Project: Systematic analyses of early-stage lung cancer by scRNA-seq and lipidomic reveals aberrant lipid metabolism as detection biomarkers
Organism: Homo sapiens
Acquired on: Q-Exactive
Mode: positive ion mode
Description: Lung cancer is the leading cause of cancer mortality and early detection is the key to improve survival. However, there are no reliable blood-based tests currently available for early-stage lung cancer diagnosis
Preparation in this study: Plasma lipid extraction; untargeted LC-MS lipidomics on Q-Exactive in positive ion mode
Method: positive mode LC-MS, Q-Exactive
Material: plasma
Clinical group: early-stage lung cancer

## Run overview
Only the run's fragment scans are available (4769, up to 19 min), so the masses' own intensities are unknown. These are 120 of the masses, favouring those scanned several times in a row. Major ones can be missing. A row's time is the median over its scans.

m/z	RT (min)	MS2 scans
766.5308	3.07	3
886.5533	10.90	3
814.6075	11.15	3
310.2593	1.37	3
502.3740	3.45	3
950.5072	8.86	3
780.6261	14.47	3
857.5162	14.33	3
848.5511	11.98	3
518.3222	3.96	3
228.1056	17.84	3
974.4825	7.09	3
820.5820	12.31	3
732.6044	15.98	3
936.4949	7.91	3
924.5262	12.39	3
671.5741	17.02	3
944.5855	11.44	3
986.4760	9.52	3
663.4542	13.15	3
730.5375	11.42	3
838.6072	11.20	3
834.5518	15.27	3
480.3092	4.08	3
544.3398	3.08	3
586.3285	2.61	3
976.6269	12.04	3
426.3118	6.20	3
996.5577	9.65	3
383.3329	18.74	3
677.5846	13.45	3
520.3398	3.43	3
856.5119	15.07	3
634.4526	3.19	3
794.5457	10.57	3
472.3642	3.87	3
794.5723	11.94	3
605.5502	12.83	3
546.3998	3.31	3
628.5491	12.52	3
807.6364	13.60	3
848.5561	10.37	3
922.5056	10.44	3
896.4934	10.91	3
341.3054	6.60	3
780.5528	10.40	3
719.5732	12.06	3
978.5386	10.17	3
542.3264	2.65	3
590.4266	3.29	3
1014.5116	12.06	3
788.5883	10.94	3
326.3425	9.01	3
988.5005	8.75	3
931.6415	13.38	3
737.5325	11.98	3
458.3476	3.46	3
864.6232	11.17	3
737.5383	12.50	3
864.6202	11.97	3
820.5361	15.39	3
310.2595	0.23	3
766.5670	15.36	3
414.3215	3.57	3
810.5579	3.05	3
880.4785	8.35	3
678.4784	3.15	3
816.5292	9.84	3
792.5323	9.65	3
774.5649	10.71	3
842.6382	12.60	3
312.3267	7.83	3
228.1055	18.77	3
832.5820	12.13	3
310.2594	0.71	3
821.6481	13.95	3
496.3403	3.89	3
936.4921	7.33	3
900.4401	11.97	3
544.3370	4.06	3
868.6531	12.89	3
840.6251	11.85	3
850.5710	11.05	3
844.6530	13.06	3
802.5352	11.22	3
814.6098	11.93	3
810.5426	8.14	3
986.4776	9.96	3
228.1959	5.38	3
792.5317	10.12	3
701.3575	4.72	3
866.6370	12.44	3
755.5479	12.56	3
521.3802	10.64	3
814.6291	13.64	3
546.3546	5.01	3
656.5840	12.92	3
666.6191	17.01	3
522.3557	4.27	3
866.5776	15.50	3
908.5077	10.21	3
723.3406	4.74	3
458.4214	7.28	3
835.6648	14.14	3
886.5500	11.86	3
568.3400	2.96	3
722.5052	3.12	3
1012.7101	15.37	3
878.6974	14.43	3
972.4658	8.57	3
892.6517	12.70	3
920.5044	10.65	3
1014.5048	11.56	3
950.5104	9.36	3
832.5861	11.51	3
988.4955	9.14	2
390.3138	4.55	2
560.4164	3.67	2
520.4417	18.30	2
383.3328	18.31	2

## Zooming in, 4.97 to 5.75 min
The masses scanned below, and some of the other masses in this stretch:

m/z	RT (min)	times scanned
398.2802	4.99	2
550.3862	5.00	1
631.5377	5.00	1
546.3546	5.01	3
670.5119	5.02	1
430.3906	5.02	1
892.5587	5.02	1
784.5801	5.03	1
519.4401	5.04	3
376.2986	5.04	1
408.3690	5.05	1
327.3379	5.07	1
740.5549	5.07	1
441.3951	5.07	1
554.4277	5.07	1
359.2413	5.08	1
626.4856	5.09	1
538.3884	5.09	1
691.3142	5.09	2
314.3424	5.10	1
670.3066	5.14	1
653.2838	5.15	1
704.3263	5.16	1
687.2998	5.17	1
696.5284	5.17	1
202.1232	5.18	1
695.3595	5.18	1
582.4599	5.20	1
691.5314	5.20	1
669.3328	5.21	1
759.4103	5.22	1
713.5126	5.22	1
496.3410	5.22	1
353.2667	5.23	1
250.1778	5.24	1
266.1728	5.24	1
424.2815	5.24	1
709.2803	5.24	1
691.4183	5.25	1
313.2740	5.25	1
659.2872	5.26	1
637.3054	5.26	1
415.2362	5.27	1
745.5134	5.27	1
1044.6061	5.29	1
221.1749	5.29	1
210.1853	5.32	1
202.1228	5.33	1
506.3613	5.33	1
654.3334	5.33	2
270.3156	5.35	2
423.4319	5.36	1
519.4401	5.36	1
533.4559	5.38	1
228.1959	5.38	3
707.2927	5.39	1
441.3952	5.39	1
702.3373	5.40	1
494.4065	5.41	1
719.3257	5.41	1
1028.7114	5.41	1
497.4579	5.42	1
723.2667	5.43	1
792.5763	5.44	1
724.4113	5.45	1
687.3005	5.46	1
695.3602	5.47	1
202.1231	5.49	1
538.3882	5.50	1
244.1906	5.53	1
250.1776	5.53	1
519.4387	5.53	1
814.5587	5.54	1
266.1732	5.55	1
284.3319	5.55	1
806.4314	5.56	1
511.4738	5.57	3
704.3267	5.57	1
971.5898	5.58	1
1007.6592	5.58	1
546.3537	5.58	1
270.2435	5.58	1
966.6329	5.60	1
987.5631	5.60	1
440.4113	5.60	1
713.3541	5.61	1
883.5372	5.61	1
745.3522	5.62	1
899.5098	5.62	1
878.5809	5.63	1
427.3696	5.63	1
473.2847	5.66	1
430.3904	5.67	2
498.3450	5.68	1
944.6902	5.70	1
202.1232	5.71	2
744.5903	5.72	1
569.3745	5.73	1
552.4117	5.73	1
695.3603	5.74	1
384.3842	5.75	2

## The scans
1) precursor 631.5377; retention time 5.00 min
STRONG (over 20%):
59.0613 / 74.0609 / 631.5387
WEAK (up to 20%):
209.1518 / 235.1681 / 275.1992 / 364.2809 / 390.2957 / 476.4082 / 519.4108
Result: Low-mass fragments fit 74.0609 C3H8NO+, 59.0613 C2H7N2+.

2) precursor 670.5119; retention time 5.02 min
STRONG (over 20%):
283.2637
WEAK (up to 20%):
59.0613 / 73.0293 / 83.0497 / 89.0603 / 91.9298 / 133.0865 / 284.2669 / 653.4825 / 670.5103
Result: [M+NH4]+ of C34H68O11; a weak lead is CCCCCCCCCCCCCCCC(=O)OCCOCCOCCOCCOCCOCCOCCOCCOCCO or something close to it. Confidence 0.53. Likely class: Fatty Acyls.
Fragment ions: 73.0293 C3H5O2+; 89.0603 C4H9O2+; 133.0865 C6H13O3+; 283.2637 C18H35O2+; 670.5103 precursor

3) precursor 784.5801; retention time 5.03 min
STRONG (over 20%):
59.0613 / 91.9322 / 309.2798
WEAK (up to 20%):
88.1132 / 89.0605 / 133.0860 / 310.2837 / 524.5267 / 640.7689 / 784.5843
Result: Ion C40H82NO13+, likely [M+NH4]+ of C40H78O13; structure open. This scan alone may not settle the call. Confidence 0.91.
Fragment ions: 89.0605 C4H9O2+; 133.0860 C6H13O3+; 309.2798 C20H37O2+; 784.5843 precursor
Chance of each structure for C40H78O13 [M+NH4]+: CCCCCCCCC=CCCCCCCCC(=O)OCCOCCOCCOCCOCCOCCOCCOCCOCCOCCOCCO (in silico): 0.18; something else: 0.82

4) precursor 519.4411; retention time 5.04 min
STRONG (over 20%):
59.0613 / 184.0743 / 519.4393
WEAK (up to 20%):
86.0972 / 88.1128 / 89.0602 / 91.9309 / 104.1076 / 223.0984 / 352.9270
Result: Low-mass fragments fit 104.1076 C5H14NO+, 89.0602 C4H9O2+, 88.1128 C5H14N+, 86.0972 C5H12N+, 59.0613 C2H7N2+.

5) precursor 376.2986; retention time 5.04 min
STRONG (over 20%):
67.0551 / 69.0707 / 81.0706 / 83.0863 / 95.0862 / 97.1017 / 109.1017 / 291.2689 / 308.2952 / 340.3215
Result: Ion formula probably C22H43KNO+. This ion alone may not settle the call. Confidence 0.50.
Fragment ions: 67.0551 C5H7+; 69.0707 C5H9+; 81.0706 C6H9+; 83.0863 C6H11+; 95.0862 C7H11+; 97.1017 C7H13+; 109.1017 C8H13+; 291.2689 C20H35O+; 308.2952 C20H38NO+

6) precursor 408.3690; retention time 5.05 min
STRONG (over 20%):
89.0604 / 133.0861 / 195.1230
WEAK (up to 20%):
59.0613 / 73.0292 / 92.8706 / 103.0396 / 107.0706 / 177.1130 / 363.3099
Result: [M+NH4]+ of C22H46O5; a weak lead is 2-[2-[2-(2-tetradecoxyethoxy)ethoxy]ethoxy]ethanol, CCCCCCCCCCCCCCOCCOCCOCCOCCO or something close to it. Confidence 0.63. Likely class: Organooxygen compounds.
Fragment ions: 73.0292 C3H5O2+; 103.0396 C4H7O3+; 195.1230 C8H19O5+; 363.3099 C20H43O5+

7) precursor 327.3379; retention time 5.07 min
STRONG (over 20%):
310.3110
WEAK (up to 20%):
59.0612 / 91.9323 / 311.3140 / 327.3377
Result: Ion C20H43N2O+, likely [M+H]+ of C20H42N2O; structure open. Confidence 0.98. Likely class: Fatty Acyls.
Fragment ions: 310.3110 C20H40NO+; 327.3377 precursor

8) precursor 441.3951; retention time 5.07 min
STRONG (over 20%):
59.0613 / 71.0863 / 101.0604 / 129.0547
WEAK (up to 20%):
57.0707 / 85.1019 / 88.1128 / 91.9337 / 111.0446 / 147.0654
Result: Ion C27H53O4+, likely [M+H]+ of C27H52O4; structure open. Some main peaks are unassigned, so the spectrum may be mixed.

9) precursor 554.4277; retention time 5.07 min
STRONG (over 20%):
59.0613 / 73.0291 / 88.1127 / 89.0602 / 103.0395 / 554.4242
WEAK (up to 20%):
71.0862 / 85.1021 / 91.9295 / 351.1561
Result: Low-mass fragments fit 103.0395 C4H7O3+, 89.0602 C4H9O2+, 88.1127 C5H14N+, 85.1021 C6H13+, 73.0291 C3H5O2+, 71.0862 C5H11+, 59.0613 C2H7N2+.

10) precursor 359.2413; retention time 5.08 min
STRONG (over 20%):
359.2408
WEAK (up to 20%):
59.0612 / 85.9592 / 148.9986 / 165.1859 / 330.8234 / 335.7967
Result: Composition C17H36NaO6+; not identified further. This ion alone may not settle the call.

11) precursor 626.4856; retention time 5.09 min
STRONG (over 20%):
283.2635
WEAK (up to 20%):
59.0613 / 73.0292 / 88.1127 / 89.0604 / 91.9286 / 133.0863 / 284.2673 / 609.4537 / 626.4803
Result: [M+NH4]+ of C32H64O10; a weak lead is CCCCCCCCCCCCCCCC(=O)OCCOCCOCCOCCOCCOCCOCCOCCO or something close to it. Confidence 0.63. Likely class: Fatty Acyls.
Fragment ions: 73.0292 C3H5O2+; 89.0604 C4H9O2+; 133.0863 C6H13O3+; 283.2635 C18H35O2+; 626.4803 precursor

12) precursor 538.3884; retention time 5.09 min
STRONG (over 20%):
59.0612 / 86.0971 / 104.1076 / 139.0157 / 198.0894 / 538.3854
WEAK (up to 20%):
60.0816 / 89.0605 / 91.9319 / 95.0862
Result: Ion C27H57NO7P+, likely [M+H]+ of C27H56NO7P; structure open. Confidence 0.85. Likely class: Glycerophospholipids.
Fragment ions: 60.0816 C3H10N+; 86.0971 C5H12N+; 95.0862 C7H11+; 104.1076 C5H14NO+; 139.0157 C3H8O4P+; 198.0894 C6H17NO4P+; 538.3854 precursor
Chance of each structure: CCCCCCCCCCCCCCCCOCC(COP(=O)(OC)OCC[N+](C)(C)C)OC(C)=O as [M]+: 0.12; CCCCCCCCCCCCCCCCCC(=O)OCC(O)COP(=O)([O-])OCCC[N+](C)(C)C as [M+H]+: 0.05; CCCCCCCCCCCCCCCCCC(=O)OCC(COP(=O)(O)OCC[N+](C)(C)C)OC as [M+H]+: 0.03; something else: 0.80

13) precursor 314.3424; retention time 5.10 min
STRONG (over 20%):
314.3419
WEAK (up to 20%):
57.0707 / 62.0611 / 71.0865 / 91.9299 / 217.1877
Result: Ion C20H44NO+, likely [M+H]+ of C20H43NO; structure open.

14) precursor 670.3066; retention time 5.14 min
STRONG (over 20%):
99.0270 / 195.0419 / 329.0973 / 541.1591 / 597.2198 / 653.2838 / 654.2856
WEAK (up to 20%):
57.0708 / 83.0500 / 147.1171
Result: Neutral losses: NH3 to 653.2838. Low-mass fragments fit 147.1171 C11H15+, 83.0500 C5H7O+, 57.0708 C4H9+.

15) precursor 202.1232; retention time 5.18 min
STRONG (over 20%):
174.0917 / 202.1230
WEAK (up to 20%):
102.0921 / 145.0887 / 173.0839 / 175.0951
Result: [M+H]+ of C13H15NO; best candidate, uncertain: 6-ethoxy-2,4-dimethylquinoline, CCOc1ccc2nc(C)cc(C)c2c1. Confidence 0.67.
Fragment ions: 174.0917 C11H12NO+; 202.1230 precursor
Chance of each structure for C13H15NO [M+H]+: 6-ethoxy-2,4-dimethylquinoline, CCOc1ccc2nc(C)cc(C)c2c1: 0.67; something else: 0.33

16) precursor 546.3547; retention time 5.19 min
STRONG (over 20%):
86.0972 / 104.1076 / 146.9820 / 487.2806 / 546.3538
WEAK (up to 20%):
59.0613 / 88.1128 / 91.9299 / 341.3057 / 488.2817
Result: Ion C26H54NNaO7P+, likely [M+Na]+ of C26H54NO7P; structure open. Confidence 0.96. Likely class: Glycerophospholipids.
Fragment ions: 86.0972 C5H12N+; 88.1128 C5H14N+; 104.1076 C5H14NO+; 146.9820 C2H5NaO4P+; 341.3057 C21H41O3+; 487.2806 C23H45NaO7P+; 546.3538 precursor

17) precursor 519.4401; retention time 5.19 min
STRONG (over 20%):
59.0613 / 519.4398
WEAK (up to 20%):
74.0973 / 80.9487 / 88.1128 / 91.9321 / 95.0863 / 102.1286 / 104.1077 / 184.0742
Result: Composition C31H60NaO4+; not identified further. This ion alone may not settle the call.

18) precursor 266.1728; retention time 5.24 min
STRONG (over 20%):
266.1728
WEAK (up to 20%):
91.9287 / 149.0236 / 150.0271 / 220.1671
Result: Composition C13H25NNaO3+; not identified further. This ion alone may not settle the call.

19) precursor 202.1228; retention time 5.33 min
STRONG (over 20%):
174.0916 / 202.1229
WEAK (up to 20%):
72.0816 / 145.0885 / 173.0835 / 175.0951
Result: [M+H]+ of C13H15NO; best candidate, uncertain: 6-ethoxy-2,4-dimethylquinoline, CCOc1ccc2nc(C)cc(C)c2c1. Confidence 0.66.
Fragment ions: 174.0916 C11H12NO+; 202.1229 precursor
Chance of each structure for C13H15NO [M+H]+: 6-ethoxy-2,4-dimethylquinoline, CCOc1ccc2nc(C)cc(C)c2c1: 0.66; something else: 0.34

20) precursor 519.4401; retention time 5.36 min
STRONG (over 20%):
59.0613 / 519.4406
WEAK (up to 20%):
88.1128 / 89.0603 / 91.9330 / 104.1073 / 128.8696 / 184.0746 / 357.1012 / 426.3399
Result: Composition C31H60NaO4+; not identified further. This ion alone may not settle the call.

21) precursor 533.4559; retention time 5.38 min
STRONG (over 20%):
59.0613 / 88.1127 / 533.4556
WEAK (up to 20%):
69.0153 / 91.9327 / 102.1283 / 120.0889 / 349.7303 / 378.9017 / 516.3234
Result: Composition C32H62NaO4+; not identified further. This ion alone may not settle the call. Some main peaks are unassigned, so the spectrum may be mixed.

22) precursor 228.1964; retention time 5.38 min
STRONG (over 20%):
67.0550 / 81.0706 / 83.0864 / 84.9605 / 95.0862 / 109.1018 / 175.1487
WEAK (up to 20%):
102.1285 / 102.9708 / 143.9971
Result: Composition C13H26NO2+; not identified further. Confidence 0.92.
Fragment ions: 67.0550 C5H7+; 81.0706 C6H9+; 83.0864 C6H11+; 95.0862 C7H11+; 102.1285 C6H16N+; 109.1018 C8H13+; 175.1487 C13H19+

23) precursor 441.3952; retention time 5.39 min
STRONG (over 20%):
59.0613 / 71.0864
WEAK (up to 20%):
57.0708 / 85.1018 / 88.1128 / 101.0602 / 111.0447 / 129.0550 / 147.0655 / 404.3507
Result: Ion C27H53O4+, likely [M+H]+ of C27H52O4; structure open. Some main peaks are unassigned, so the spectrum may be mixed.

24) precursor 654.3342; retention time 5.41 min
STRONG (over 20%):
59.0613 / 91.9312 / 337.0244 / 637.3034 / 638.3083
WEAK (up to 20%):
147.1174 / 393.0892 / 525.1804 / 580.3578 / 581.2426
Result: Ion formula probably C33H54NO8P2+.

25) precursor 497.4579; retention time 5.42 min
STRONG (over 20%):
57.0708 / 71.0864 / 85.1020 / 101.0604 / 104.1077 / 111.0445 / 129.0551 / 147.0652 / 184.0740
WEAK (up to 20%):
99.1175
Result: Low-mass fragments fit 104.1077 C5H14NO+, 99.1175 C7H15+, 85.1020 C6H13+, 71.0864 C5H11+, 57.0708 C4H9+.

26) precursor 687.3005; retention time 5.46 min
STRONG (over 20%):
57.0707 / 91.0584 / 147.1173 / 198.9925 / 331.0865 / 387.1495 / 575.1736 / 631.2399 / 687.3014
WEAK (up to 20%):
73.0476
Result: Neutral losses: C4H8 to 631.2399. Low-mass fragments fit 147.1173 C11H15+, 57.0707 C4H9+.

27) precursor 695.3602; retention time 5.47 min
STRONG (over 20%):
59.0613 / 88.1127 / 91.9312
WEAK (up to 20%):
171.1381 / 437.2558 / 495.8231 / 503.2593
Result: Ion formula probably C35H57N2O8P2+. This ion alone may not settle the call. Confidence 0.77.
Fragment ions: 59.0613 C2H7N2+; 88.1127 C5H14N+; 171.1381 C10H19O2+

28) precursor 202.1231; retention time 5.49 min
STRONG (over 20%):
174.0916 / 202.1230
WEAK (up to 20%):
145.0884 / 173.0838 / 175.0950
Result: [M+H]+ of C13H15NO; best candidate, uncertain: 6-ethoxy-2,4-dimethylquinoline, CCOc1ccc2nc(C)cc(C)c2c1. Confidence 0.67. Likely class: Quinolines and derivatives.
Fragment ions: 174.0916 C11H12NO+; 202.1230 precursor
Chance of each structure for C13H15NO [M+H]+: 6-ethoxy-2,4-dimethylquinoline, CCOc1ccc2nc(C)cc(C)c2c1: 0.67; something else: 0.33

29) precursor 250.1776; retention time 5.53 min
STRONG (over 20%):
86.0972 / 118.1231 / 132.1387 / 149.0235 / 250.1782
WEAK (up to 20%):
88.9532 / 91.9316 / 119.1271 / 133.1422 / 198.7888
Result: [M+Na]+ of C13H25NO2; a weak lead is 13-aminotridec-8-enoic acid, NCCCCC=CCCCCCCC(=O)O or something close to it. This ion alone may not settle the call. Confidence 0.60.
Fragment ions: 86.0972 C5H12N+; 118.1231 C6H16NO+; 132.1387 C7H18NO+; 250.1782 precursor

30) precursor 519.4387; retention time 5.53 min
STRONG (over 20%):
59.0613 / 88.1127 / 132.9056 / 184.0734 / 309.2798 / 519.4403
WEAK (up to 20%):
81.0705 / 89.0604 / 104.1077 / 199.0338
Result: Composition C31H60NaO4+; not identified further. This ion alone may not settle the call.

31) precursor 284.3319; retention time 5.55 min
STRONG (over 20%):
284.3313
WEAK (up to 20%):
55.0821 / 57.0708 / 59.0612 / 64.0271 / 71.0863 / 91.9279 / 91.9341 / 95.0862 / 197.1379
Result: Composition C19H42N+; not identified further.

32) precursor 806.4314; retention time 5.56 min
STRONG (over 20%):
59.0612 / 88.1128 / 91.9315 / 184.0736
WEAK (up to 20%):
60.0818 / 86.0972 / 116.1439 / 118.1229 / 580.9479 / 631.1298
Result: Low-mass fragments fit 118.1229 C6H16NO+, 116.1439 C7H18N+, 88.1128 C5H14N+, 86.0972 C5H12N+, 60.0818 C3H10N+, 59.0612 C2H7N2+.

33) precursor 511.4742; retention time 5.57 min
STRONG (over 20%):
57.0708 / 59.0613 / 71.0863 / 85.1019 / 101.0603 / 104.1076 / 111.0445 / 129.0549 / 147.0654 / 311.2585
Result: Low-mass fragments fit 104.1076 C5H14NO+, 85.1019 C6H13+, 71.0863 C5H11+, 59.0613 C2H7N2+, 57.0708 C4H9+.

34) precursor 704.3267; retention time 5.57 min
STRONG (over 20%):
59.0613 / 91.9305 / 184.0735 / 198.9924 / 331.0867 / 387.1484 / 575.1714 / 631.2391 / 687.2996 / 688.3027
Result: Low-mass fragments fit 59.0613 C2H7N2+.

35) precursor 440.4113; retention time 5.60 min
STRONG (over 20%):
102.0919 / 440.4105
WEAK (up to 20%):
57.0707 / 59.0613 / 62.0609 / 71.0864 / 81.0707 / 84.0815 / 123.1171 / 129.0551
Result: Formula candidates: C27H54NO3+, score 0.73. Top candidate: [M+H]+ of C27H53NO3. If C27H54NO3+: fragment formulas: 129.0551 C6H9O3+, 123.1171 C9H15+, 102.0919 C5H12NO+, 84.0815 C5H10N+, 81.0707 C6H9+, 71.0864 C5H11+, 62.0609 C2H8NO+, 57.0707 C4H9+. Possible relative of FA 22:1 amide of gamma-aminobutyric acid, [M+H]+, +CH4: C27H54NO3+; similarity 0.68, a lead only.

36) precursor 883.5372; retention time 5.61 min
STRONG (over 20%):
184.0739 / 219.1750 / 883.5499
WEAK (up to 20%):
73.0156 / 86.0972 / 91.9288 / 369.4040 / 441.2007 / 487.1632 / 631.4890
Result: Low-mass fragments fit 86.0972 C5H12N+.

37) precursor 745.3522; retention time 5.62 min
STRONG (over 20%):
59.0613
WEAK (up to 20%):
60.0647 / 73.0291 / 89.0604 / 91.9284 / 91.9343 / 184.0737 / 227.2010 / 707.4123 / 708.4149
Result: Low-mass fragments fit 89.0604 C4H9O2+, 73.0291 C3H5O2+, 59.0613 C2H7N2+. Formula candidates: C29H49N10O13+, score 0.09.

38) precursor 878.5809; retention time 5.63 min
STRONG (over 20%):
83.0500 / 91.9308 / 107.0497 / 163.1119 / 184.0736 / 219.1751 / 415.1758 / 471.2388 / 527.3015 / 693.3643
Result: Ion C52H80NO10+, likely [M+NH4]+ of C52H76O10; structure open. Confidence 0.76. Likely class: Benzene and substituted derivatives.
Fragment ions: 83.0500 C5H7O+; 107.0497 C7H7O+; 163.1119 C11H15O+; 219.1751 C15H23O+; 415.1758 C23H27O7+; 471.2388 C27H35O7+; 527.3015 C31H43O7+; 693.3643 C40H53O10+

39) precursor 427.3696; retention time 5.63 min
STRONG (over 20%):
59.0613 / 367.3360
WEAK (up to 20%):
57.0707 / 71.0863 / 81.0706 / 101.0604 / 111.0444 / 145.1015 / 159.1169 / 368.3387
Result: Low-mass fragments fit 145.1015 C11H13+, 81.0706 C6H9+, 71.0863 C5H11+, 59.0613 C2H7N2+, 57.0707 C4H9+. Formula candidates: C28H47N2O+, score 0.23.

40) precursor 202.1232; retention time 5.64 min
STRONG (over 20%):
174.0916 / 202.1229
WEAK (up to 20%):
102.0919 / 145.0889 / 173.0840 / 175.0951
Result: [M+H]+ of C13H15NO; best candidate, uncertain: 6-ethoxy-2,4-dimethylquinoline, CCOc1ccc2nc(C)cc(C)c2c1. Confidence 0.66.
Fragment ions: 174.0916 C11H12NO+; 202.1229 precursor
Chance of each structure for C13H15NO [M+H]+: 6-ethoxy-2,4-dimethylquinoline, CCOc1ccc2nc(C)cc(C)c2c1: 0.66; something else: 0.34

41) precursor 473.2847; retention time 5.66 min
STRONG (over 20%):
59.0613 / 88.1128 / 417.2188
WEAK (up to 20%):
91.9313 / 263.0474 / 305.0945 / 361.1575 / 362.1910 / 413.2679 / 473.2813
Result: Low-mass fragments fit 88.1128 C5H14N+, 59.0613 C2H7N2+.

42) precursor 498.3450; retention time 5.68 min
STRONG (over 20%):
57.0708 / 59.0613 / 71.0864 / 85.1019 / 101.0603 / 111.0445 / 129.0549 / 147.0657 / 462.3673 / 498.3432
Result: Ion formula probably C24H51NO7P+. The selected precursor is its M+2 isotope peak. Confidence 0.55.

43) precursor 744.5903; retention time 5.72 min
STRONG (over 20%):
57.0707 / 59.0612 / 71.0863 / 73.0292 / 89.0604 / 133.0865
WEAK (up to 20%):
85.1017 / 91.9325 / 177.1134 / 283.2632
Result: Low-mass fragments fit 89.0604 C4H9O2+, 85.1017 C6H13+, 73.0292 C3H5O2+, 71.0863 C5H11+, 59.0612 C2H7N2+, 57.0707 C4H9+.

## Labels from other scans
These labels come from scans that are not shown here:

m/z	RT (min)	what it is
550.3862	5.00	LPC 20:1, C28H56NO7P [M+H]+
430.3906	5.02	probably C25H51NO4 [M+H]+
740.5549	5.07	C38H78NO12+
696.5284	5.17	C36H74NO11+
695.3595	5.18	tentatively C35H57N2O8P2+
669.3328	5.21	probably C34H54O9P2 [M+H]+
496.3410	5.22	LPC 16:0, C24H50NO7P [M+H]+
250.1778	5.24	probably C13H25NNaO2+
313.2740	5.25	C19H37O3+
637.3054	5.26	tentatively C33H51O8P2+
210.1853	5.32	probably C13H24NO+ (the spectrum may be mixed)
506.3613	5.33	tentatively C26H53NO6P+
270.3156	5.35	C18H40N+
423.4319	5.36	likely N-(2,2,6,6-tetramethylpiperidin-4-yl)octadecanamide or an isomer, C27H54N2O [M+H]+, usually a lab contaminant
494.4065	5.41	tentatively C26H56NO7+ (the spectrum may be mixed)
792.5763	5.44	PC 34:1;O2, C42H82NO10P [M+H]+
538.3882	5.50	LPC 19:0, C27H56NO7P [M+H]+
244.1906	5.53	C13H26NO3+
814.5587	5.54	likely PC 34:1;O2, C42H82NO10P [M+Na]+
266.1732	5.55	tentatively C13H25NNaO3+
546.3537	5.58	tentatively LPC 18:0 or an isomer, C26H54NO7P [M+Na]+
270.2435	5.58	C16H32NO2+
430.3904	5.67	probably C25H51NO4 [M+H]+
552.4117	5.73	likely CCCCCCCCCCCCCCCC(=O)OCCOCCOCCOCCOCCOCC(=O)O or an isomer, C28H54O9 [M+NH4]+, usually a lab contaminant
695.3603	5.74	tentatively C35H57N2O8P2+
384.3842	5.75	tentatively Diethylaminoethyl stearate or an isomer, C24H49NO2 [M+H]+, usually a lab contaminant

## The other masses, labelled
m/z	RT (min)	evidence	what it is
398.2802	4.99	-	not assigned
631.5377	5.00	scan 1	not assigned
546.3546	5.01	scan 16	probably C26H54NO7P [M+Na]+
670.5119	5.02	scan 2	tentatively CCCCCCCCCCCCCCCC(=O)OCCOCCOCCOCCOCCOCCOCCOCCOCCO or an isomer, C34H68O11 [M+NH4]+, usually a lab contaminant
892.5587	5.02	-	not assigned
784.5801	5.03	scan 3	probably C40H78O13 [M+NH4]+
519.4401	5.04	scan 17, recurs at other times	probably C31H60NaO4+ (perhaps background, or a peak's tail)
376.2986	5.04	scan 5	tentatively C22H43KNO+
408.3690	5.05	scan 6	tentatively 2-[2-[2-(2-tetradecoxyethoxy)ethoxy]ethoxy]ethanol or an isomer, C22H46O5 [M+NH4]+, usually a lab contaminant
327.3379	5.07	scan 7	probably C20H42N2O [M+H]+
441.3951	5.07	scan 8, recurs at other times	probably C27H52O4 [M+H]+ (the spectrum may be mixed) (perhaps background, or a peak's tail)
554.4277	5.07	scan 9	not assigned
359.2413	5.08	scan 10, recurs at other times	probably C17H36NaO6+ (perhaps background, or a peak's tail)
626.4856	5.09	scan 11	tentatively CCCCCCCCCCCCCCCC(=O)OCCOCCOCCOCCOCCOCCOCCOCCO or an isomer, C32H64O10 [M+NH4]+, usually a lab contaminant
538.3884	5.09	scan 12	probably C27H56NO7P [M+H]+
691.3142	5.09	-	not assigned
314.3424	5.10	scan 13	probably C20H43NO [M+H]+
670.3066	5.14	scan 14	not assigned
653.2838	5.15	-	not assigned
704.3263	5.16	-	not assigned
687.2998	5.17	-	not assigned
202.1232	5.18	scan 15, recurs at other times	tentatively 6-ethoxy-2,4-dimethylquinoline, C13H15NO [M+H]+ (perhaps background, or a peak's tail)
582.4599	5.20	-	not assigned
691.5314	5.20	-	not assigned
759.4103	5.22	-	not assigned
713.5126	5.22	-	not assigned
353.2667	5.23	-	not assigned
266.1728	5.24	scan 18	probably C13H25NNaO3+
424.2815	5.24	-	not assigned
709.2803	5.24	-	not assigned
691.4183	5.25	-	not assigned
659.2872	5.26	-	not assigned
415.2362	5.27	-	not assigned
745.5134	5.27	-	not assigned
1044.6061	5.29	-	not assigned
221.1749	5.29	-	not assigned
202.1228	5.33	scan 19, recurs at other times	tentatively 6-ethoxy-2,4-dimethylquinoline, C13H15NO [M+H]+ (perhaps background, or a peak's tail)
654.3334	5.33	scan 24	tentatively C33H54NO8P2+
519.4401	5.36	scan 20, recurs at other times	probably C31H60NaO4+ (perhaps background, or a peak's tail)
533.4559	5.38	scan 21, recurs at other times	probably C32H62NaO4+ (the spectrum may be mixed) (perhaps background, or a peak's tail)
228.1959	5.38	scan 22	C13H26NO2+
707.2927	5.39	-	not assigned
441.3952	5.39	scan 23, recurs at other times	probably C27H52O4 [M+H]+ (the spectrum may be mixed) (perhaps background, or a peak's tail)
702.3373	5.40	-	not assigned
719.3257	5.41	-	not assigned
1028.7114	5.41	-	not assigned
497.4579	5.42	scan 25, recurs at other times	not assigned (perhaps background, or a peak's tail)
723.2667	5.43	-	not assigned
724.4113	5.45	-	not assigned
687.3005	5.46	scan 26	not assigned
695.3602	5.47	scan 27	tentatively C35H57N2O8P2+
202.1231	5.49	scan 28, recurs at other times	tentatively 6-ethoxy-2,4-dimethylquinoline, C13H15NO [M+H]+ (perhaps background, or a peak's tail)
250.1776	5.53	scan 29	tentatively 13-aminotridec-8-enoic acid or an isomer, C13H25NO2 [M+Na]+
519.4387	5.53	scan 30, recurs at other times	probably C31H60NaO4+ (perhaps background, or a peak's tail)
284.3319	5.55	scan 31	probably C19H42N+
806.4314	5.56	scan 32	not assigned
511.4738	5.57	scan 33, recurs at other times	not assigned (perhaps background, or a peak's tail)
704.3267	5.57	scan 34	not assigned
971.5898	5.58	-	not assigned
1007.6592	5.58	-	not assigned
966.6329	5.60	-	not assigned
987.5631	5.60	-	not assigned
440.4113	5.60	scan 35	not assigned
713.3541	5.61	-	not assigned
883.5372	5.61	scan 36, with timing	probably [M+Na]+ of the molecule that gives 878.5809 (C52H76O10)
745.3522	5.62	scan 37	not assigned
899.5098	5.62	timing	probably [M+K]+ of the molecule that gives 878.5809 (C52H76O10)
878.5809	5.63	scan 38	probably C52H76O10 [M+NH4]+
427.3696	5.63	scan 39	not assigned
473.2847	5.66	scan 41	not assigned
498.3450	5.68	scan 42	perhaps an isotope peak of C24H51NO7P+
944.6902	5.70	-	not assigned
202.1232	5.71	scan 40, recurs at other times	tentatively 6-ethoxy-2,4-dimethylquinoline, C13H15NO [M+H]+ (perhaps background, or a peak's tail)
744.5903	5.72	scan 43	not assigned
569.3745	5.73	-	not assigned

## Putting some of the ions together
- At 5.63 min, 3 masses probably come from one molecule, C52H76O10: 878.5809 [M+NH4]+, 883.5372 [M+Na]+ and 899.5098 [M+K]+.